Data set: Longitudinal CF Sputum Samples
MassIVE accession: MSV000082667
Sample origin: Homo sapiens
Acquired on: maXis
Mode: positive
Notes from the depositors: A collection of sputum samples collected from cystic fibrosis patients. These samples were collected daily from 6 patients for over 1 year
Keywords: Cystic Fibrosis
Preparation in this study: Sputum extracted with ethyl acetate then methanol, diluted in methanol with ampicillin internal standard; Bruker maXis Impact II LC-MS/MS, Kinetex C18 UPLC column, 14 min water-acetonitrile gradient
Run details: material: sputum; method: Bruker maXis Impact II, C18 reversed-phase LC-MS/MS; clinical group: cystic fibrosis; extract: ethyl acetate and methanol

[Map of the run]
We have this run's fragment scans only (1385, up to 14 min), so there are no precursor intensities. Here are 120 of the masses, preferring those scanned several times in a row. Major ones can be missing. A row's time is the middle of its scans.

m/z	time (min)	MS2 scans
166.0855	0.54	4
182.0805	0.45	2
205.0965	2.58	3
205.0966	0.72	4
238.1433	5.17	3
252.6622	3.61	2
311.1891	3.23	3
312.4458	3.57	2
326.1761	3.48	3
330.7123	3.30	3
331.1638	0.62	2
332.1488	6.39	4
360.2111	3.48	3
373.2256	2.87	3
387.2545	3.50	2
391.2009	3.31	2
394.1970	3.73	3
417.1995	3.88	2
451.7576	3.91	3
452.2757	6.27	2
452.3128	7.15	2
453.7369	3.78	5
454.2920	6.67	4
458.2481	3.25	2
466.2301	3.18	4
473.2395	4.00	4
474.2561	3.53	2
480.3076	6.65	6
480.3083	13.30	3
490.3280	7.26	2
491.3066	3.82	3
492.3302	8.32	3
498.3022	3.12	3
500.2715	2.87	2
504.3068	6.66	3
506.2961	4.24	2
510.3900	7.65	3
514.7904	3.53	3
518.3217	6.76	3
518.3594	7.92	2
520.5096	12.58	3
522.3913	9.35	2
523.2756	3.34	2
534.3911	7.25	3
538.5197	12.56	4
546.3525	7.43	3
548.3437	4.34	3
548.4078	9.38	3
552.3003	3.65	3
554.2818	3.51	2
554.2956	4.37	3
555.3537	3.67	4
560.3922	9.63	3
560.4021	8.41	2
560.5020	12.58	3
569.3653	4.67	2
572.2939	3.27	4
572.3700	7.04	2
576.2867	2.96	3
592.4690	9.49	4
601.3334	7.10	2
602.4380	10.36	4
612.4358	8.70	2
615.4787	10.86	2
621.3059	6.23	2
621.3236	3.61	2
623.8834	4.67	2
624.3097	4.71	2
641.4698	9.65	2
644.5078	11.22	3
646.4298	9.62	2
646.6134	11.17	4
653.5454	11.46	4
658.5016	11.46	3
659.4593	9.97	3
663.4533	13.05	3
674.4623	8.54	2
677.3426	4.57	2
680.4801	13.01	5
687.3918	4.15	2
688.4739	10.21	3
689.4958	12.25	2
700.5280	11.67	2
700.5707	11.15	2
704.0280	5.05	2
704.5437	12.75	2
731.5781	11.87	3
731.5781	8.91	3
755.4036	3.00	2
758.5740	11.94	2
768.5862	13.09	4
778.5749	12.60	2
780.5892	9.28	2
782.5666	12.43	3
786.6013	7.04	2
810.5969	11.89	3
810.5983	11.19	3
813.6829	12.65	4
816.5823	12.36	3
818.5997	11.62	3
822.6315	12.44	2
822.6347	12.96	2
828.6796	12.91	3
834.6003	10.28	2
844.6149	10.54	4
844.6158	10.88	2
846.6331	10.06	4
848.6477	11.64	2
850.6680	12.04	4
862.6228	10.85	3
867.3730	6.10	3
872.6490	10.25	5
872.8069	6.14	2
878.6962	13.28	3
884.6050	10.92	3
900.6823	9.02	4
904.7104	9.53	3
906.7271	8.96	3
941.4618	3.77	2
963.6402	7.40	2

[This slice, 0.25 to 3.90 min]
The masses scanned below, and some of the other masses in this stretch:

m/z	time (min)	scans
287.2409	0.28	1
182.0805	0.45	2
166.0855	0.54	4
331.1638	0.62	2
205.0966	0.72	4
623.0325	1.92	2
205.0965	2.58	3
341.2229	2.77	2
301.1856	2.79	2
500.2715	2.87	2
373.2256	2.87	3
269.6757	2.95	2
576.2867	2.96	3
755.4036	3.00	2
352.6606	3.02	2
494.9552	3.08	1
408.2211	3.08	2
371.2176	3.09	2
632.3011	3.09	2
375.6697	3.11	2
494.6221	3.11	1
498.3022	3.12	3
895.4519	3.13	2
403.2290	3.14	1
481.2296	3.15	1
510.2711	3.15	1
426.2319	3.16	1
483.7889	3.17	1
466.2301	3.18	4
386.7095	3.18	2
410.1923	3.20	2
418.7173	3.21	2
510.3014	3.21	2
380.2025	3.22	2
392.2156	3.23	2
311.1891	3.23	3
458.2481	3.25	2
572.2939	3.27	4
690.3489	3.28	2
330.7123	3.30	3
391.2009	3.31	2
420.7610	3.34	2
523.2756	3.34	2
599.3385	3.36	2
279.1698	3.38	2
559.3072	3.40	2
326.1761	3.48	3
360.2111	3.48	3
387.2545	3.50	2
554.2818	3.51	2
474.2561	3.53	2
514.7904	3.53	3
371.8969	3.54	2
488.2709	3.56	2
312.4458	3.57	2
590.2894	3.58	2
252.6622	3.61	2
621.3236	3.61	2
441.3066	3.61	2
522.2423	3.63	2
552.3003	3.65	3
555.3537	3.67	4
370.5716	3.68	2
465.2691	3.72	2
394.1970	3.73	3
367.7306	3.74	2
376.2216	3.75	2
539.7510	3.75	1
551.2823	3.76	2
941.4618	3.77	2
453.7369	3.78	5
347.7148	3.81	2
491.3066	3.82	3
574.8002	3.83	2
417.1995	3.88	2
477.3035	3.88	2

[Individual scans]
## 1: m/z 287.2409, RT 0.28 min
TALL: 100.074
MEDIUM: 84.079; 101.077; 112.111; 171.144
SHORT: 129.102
Tentatively N1,N12-Diacetylspermine, CC(=O)NCCCNCCCCNCCCNC(C)=O (C14H30N4O2, [M+H]+). Confidence 0.68.
Peaks:
- 84.079: C5H10N+
- 100.074: C5H10NO+
- 112.111: C7H14N+
- 129.102: C6H13N2O+
Structure candidates for C14H30N4O2 [M+H]+, most likely first:
- N1,N12-Diacetylspermine, CC(=O)NCCCNCCCCNCCCNC(C)=O (0.68)
- none of these (0.32)

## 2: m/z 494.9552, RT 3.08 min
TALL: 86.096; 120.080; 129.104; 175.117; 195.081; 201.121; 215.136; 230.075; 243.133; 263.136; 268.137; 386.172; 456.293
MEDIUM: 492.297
Low-mass fragments fit 120.080 C8H10N+, 86.096 C5H12N+. Possible markers: 120.080 (phenylalanine immonium), 86.096 (leucine or isoleucine immonium). No formula scored well. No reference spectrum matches.

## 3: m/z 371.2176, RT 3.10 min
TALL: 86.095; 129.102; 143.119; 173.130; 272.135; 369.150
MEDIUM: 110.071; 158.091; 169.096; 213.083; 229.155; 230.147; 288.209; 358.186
Low-mass fragments fit 86.095 C5H12N+. Possible markers: 86.095 (leucine or isoleucine immonium). No formula scored well. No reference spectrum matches.

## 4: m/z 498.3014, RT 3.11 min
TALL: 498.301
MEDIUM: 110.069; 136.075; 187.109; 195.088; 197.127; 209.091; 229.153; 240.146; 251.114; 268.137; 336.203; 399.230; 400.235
Ion C22H40N7O6+, likely [M+H]+ of C22H39N7O6; structure open. This scan alone may not settle the call. Confidence 0.85.
Peaks:
- 136.075: C8H10NO+
- 197.127: C10H17N2O2+
- 209.091: C10H13N2O3+
- 229.153: C11H21N2O3+
- 251.114: C11H15N4O3+
- 399.230: C17H31N6O5+ loss of C5H9NO
- 498.301: C22H40N7O6+ precursor
Structure candidates for C22H39N7O6 [M+H]+, most likely first:
- CC(C)CC(NC(=O)C(CCCNC(=N)N)NC(=O)C1CCC(=O)N1)C(=O)NC(C(=O)O)C(C)C (in silico) (0.10)
- CCC(C)C(NC(=O)C(CCCNC(=N)N)NC(=O)C1CCC(=O)N1)C(=O)NC(C(=O)O)C(C)C (in silico) (0.04)
- none of these (0.86)

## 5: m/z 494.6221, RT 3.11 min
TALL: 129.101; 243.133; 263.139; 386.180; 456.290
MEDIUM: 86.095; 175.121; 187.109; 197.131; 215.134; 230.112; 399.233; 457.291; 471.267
Low-mass fragments fit 86.095 C5H12N+. Possible markers: 86.095 (leucine or isoleucine immonium). No formula scored well. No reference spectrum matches.

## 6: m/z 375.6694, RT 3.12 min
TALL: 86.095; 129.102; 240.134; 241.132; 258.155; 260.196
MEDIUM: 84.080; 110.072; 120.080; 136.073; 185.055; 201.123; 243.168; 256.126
Low-mass fragments fit 129.102 C6H13N2O+, 120.080 C8H10N+, 86.095 C5H12N+, 84.080 C5H10N+. Possible markers: 120.080 (phenylalanine immonium), 86.095 (leucine or isoleucine immonium), 84.080 (lysine or pipecolate immonium). No formula scored well. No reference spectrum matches.

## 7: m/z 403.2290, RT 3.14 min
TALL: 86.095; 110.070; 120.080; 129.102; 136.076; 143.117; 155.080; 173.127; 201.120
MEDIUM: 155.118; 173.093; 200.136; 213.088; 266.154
Low-mass fragments fit 155.118 C8H15N2O+, 120.080 C8H10N+, 86.095 C5H12N+. Possible markers: 120.080 (phenylalanine immonium), 86.095 (leucine or isoleucine immonium). No formula scored well. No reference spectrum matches.

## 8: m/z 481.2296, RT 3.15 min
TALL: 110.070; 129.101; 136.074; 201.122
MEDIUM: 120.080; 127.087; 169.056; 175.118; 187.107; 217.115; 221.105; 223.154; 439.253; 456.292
Ion C22H33N4O8+, likely [M+H]+ of C22H32N4O8; structure open. This scan alone may not settle the call. Confidence 0.88.
Peaks:
- 110.070: C5H8N3+
- 120.080: C8H10N+
- 127.087: C6H11N2O+
- 129.101: C6H13N2O+
- 136.074: C8H10NO+
- 175.118: C6H15N4O2+
- 187.107: C8H15N2O3+
- 201.122: C9H17N2O3+
- 217.115: C9H17N2O4+
- 221.105: C15H13N2+
Structure candidates for C22H32N4O8 [M+H]+, most likely first:
- CC(C)CC(NC(=O)C(N)CC(=O)O)C(=O)NC(Cc1ccc(O)cc1)C(=O)NC(C)C(=O)O (in silico) (0.08)
- CCC(C)C(NC(=O)C(N)CC(=O)O)C(=O)NC(Cc1ccc(O)cc1)C(=O)NC(C)C(=O)O (in silico) (0.05)
- none of these (0.87)

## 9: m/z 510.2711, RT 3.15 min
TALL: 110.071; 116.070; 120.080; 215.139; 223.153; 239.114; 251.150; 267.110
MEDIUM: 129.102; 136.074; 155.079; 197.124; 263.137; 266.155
Low-mass fragments fit 120.080 C8H10N+, 116.070 C5H10NO2+. Possible markers: 120.080 (phenylalanine immonium). No formula scored well. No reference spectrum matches.

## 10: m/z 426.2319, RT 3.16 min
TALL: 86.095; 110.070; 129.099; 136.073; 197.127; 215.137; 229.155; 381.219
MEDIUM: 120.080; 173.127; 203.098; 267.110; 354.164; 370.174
Low-mass fragments fit 86.095 C5H12N+. Possible markers: 86.095 (leucine or isoleucine immonium). No formula scored well. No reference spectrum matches.

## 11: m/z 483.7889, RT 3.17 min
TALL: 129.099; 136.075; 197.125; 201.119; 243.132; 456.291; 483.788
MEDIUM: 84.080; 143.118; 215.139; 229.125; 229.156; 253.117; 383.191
Low-mass fragments fit 143.118 C7H15N2O+, 84.080 C5H10N+. Possible markers: 84.080 (lysine or pipecolate immonium). No formula scored well. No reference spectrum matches.

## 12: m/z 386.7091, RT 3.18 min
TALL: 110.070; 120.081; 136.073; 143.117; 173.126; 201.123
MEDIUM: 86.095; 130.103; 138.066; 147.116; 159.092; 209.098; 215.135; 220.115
Low-mass fragments fit 147.116 C11H15+, 120.081 C8H10N+, 86.095 C5H12N+. Possible markers: 120.081 (phenylalanine immonium), 86.095 (leucine or isoleucine immonium). No formula scored well. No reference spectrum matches.

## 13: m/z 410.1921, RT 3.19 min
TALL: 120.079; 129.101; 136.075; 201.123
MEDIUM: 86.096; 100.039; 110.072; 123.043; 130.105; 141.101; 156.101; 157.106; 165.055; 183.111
Tentatively Leu-Asp-Tyr, CC(C)CC(N)C(=O)NC(CC(=O)O)C(=O)NC(Cc1ccc(O)cc1)C(=O)O or a related isomer (C19H27N3O7, [M+H]+). Confidence 0.51.
Peaks:
- 86.096: C5H12N+
- 100.039: C4H6NO2+
- 123.043: C7H7O2+
- 129.101: C6H13N2O+
- 136.075: C8H10NO+
- 141.101: C7H13N2O+
- 156.101: C8H14NO2+
- 165.055: C9H9O3+
- 183.111: C9H15N2O2+
- 201.123: C9H17N2O3+

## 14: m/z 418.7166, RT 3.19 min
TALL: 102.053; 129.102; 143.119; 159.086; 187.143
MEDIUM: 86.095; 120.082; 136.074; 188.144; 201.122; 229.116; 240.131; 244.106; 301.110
Low-mass fragments fit 102.053 C4H8NO2+, 86.095 C5H12N+. Possible markers: 86.095 (leucine or isoleucine immonium). No formula scored well. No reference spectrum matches.

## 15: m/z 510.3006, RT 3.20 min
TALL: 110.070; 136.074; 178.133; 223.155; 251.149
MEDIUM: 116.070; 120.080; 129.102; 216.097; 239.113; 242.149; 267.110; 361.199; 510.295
Ion C23H40N7O6+, likely [M+H]+ of C23H39N7O6; structure open. Confidence 0.84.
Peaks:
- 110.070: C5H8N3+
- 116.070: C5H10NO2+
- 120.080: C8H10N+
- 129.102: C6H13N2O+
- 178.133: C10H16N3+
- 223.155: C11H19N4O+
- 239.113: C10H15N4O3+
- 242.149: C11H20N3O3+
- 510.295: C23H40N7O6+ precursor

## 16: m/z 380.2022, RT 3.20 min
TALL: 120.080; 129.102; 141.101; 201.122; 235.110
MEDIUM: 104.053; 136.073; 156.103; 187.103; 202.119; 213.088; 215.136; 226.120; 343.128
Low-mass fragments fit 120.080 C8H10N+. Possible markers: 120.080 (phenylalanine immonium). No formula scored well. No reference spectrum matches.

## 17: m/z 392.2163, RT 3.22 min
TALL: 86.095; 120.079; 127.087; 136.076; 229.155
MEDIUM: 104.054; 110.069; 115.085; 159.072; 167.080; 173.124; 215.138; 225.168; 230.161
Tentatively Tyr-Ile-Pro, CCC(C)C(NC(=O)C(N)Cc1ccc(O)cc1)C(=O)N1CCCC1C(=O)O or a related isomer (C20H29N3O5, [M+H]+). This scan alone may not settle the call. Confidence 0.51.
Peaks:
- 86.095: C5H12N+
- 115.085: C5H11N2O+
- 120.079: C8H10N+
- 127.087: C6H11N2O+
- 136.076: C8H10NO+
- 167.080: C8H11N2O2+
- 215.138: C10H19N2O3+
- 229.155: C11H21N2O3+
Structure candidates for C20H29N3O5 [M+H]+, most likely first:
- Tyr-Ile-Pro, CCC(C)C(NC(=O)C(N)Cc1ccc(O)cc1)C(=O)N1CCCC1C(=O)O (0.12)
- Leu-Tyr-Pro, CC(C)CC(N)C(=O)NC(Cc1ccc(O)cc1)C(=O)N1CCCC1C(=O)O (0.09)
- Tyr-Leu-Pro, CC(C)CC(NC(=O)C(N)Cc1ccc(O)cc1)C(=O)N1CCCC1C(=O)O (0.06)
- Ile-Tyr-Pro, CCC(C)C(N)C(=O)NC(Cc1ccc(O)cc1)C(=O)N1CCCC1C(=O)O (0.03)
- none of these (0.70)

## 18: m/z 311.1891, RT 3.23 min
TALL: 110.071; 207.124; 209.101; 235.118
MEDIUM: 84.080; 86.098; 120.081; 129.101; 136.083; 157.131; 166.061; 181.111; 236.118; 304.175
Low-mass fragments fit 120.081 C8H10N+, 84.080 C5H10N+. Possible markers: 120.081 (phenylalanine immonium), 84.080 (lysine or pipecolate immonium). No formula scored well. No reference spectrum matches.

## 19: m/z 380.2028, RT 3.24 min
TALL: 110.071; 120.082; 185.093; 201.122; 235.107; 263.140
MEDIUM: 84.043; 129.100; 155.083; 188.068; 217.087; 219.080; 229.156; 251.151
Best ion formula, uncertain: C20H30NO6+. The call may need more than this one scan.

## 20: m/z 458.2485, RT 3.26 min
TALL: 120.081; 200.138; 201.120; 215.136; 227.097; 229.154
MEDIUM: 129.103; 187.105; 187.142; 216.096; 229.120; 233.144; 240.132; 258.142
Low-mass fragments fit 129.103 C6H13N2O+, 120.081 C8H10N+. Possible markers: 120.081 (phenylalanine immonium). No formula scored well. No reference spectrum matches.

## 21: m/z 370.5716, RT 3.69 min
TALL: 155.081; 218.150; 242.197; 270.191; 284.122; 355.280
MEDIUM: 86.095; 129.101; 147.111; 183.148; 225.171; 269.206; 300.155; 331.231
Low-mass fragments fit 147.111 C6H15N2O2+, 86.095 C5H12N+. Possible markers: 86.095 (leucine or isoleucine immonium). No formula scored well. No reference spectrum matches.

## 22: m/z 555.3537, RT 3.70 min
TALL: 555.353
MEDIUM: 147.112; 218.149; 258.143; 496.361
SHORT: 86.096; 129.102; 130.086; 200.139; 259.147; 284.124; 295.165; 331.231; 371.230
Low-mass fragments fit 86.096 C5H12N+. Possible markers: 86.096 (leucine or isoleucine immonium). No formula scored well. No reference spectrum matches.

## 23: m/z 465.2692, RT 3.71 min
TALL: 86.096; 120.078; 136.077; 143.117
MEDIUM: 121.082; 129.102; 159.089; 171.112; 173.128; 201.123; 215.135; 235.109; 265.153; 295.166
Low-mass fragments fit 129.102 C6H13N2O+, 86.096 C5H12N+. Possible markers: 86.096 (leucine or isoleucine immonium). No formula scored well. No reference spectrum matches.

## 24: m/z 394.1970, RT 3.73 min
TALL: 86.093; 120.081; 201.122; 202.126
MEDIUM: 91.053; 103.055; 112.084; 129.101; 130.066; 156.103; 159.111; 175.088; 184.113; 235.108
Ion C19H28N3O6+, likely [M+H]+ of C19H27N3O6; structure open. Confidence 0.95.
Peaks:
- 91.053: C7H7+
- 103.055: C8H7+
- 120.081: C8H10N+
- 129.101: C6H13N2O+
- 130.066: C9H8N+
- 159.111: C7H15N2O2+
- 201.122: C9H17N2O3+
- 235.108: C12H15N2O3+
Structure candidates for C19H27N3O6 [M+H]+, most likely first:
- Asp-Phe-Leu, CC(C)CC(NC(=O)C(Cc1ccccc1)NC(=O)C(N)CC(=O)O)C(=O)O (0.18)
- Leu-Asp-Phe, CC(C)CC(N)C(=O)NC(CC(=O)O)C(=O)NC(Cc1ccccc1)C(=O)O (0.07)
- Asp-Leu-Phe, CC(C)CC(NC(=O)C(N)CC(=O)O)C(=O)NC(Cc1ccccc1)C(=O)O (0.04)
- Asp-Phe-Ile, CCC(C)C(NC(=O)C(Cc1ccccc1)NC(=O)C(N)CC(=O)O)C(=O)O (0.04)
- none of these (0.67)

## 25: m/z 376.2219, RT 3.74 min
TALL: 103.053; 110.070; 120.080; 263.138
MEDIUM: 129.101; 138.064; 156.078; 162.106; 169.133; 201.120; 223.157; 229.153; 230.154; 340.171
Best ion formula, uncertain: C20H30N3O4+. Confidence 0.55.
Peaks:
- 103.053: C8H7+
- 110.070: C5H8N3+
- 120.080: C8H10N+
- 129.101: C6H13N2O+
- 169.133: C9H17N2O+
- 229.153: C11H21N2O3+
- 230.154: C15H20NO+
- 263.138: C14H19N2O3+
Structure candidates for C20H29N3O4 [M+H]+, most likely first:
- Phe-Pro-Ile, CCC(C)C(NC(=O)C1CCCN1C(=O)C(N)Cc1ccccc1)C(=O)O (0.15)
- Leu-Phe-Pro, CC(C)CC(N)C(=O)NC(Cc1ccccc1)C(=O)N1CCCC1C(=O)O (0.03)
- none of these (0.82)

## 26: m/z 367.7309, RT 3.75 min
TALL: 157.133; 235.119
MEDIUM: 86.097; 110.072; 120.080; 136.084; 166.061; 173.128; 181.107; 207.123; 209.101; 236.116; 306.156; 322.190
Low-mass fragments fit 120.080 C8H10N+, 86.097 C5H12N+. Possible markers: 120.080 (phenylalanine immonium), 86.097 (leucine or isoleucine immonium). No formula scored well. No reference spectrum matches.

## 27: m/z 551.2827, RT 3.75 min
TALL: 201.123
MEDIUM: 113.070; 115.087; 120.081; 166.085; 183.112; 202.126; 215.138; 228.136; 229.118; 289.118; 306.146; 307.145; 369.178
Ion C25H39N6O8+, likely [M+H]+ of C25H38N6O8; structure open. Confidence 0.81.
Peaks:
- 113.070: C5H9N2O+
- 115.087: C5H11N2O+
- 120.081: C8H10N+
- 166.085: C9H12NO2+
- 183.112: C9H15N2O2+
- 201.123: C9H17N2O3+
- 215.138: C10H19N2O3+

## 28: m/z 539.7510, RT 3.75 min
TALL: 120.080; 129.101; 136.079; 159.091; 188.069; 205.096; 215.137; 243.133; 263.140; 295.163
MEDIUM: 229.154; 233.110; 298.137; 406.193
No formula scored well. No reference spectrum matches.

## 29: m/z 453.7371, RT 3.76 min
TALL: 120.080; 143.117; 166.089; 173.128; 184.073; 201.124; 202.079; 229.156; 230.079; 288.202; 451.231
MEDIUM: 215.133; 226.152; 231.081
No formula scored well. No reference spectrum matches.

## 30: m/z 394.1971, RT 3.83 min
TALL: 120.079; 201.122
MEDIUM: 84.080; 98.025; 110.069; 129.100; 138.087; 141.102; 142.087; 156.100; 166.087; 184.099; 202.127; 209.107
Tentatively Asp-Leu-Phe, CC(C)CC(NC(=O)C(N)CC(=O)O)C(=O)NC(Cc1ccccc1)C(=O)O or a related isomer (C19H27N3O6, [M+H]+). Confidence 0.52.
Peaks:
- 84.080: C5H10N+
- 110.069: C5H8N3+
- 120.079: C8H10N+
- 138.087: C3H12N3O3+
- 141.102: C7H13N2O+
- 201.122: C9H17N2O3+
- 209.107: C14H13N2+
Structure candidates for C19H27N3O6 [M+H]+, most likely first:
- Asp-Leu-Phe, CC(C)CC(NC(=O)C(N)CC(=O)O)C(=O)NC(Cc1ccccc1)C(=O)O (0.23)
- Asp-Ile-Phe, CCC(C)C(NC(=O)C(N)CC(=O)O)C(=O)NC(Cc1ccccc1)C(=O)O (0.09)
- none of these (0.68)

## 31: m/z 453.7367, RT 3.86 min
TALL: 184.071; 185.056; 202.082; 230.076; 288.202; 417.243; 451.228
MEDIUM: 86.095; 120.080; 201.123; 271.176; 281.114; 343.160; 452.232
Low-mass fragments fit 120.080 C8H10N+, 86.095 C5H12N+. Possible markers: 120.080 (phenylalanine immonium). No formula scored well. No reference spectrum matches.

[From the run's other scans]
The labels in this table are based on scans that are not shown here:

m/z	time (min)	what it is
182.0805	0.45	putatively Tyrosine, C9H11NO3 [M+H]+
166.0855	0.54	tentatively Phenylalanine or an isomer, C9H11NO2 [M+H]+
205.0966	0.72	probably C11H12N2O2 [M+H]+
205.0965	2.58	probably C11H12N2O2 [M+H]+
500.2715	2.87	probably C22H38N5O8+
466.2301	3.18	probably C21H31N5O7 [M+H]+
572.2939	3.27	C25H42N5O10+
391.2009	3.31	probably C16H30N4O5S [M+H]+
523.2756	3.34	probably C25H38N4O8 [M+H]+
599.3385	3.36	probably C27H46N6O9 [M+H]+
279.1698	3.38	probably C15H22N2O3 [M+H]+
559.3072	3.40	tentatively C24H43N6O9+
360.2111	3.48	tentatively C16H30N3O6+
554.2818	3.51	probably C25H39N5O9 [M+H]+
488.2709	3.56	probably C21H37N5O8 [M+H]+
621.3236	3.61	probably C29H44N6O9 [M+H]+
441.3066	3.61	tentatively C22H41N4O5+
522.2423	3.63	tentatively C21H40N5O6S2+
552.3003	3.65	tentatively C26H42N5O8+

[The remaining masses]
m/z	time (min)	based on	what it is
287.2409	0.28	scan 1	tentatively N1,N12-Diacetylspermine, C14H30N4O2 [M+H]+
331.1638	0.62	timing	probably [2M+H]+ of the molecule that gives 166.0855 (tentatively Phenylalanine or an isomer)
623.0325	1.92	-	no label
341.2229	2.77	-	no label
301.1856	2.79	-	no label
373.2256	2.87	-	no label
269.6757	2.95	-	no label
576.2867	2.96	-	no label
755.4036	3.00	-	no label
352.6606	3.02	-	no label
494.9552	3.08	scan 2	no label
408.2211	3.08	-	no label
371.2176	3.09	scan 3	no label
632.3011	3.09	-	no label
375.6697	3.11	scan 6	no label
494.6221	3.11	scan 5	no label
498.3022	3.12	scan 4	probably C22H39N7O6 [M+H]+
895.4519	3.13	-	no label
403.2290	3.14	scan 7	no label
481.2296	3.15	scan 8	probably C22H32N4O8 [M+H]+
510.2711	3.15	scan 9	no label
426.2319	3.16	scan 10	no label
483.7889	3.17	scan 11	no label
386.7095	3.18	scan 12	no label
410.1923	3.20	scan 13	tentatively Leu-Asp-Tyr or an isomer, C19H27N3O7 [M+H]+
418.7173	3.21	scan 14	no label
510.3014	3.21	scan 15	probably C23H39N7O6 [M+H]+
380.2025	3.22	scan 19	tentatively C20H30NO6+
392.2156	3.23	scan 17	tentatively Tyr-Ile-Pro or an isomer, C20H29N3O5 [M+H]+
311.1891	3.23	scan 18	no label
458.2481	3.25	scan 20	no label
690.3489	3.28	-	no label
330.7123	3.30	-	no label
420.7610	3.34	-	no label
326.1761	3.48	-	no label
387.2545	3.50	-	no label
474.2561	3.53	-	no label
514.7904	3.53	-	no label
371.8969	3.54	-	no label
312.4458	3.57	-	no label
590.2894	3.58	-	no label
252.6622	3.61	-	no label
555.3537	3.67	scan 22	no label
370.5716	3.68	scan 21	no label
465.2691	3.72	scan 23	no label
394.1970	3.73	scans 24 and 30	tentatively Asp-Leu-Phe or an isomer, C19H27N3O6 [M+H]+
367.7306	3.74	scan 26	no label
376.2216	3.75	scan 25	tentatively C20H30N3O4+
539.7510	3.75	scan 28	no label
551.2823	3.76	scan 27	probably C25H38N6O8 [M+H]+
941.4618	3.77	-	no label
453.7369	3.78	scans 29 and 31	no label
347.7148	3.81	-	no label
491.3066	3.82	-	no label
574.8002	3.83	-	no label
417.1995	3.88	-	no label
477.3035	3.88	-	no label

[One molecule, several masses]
- At 0.54 min, 2 masses probably come from one molecule, tentatively Phenylalanine or an isomer (C9H11NO2): 166.0855 [M+H]+ and 331.1638 [2M+H]+.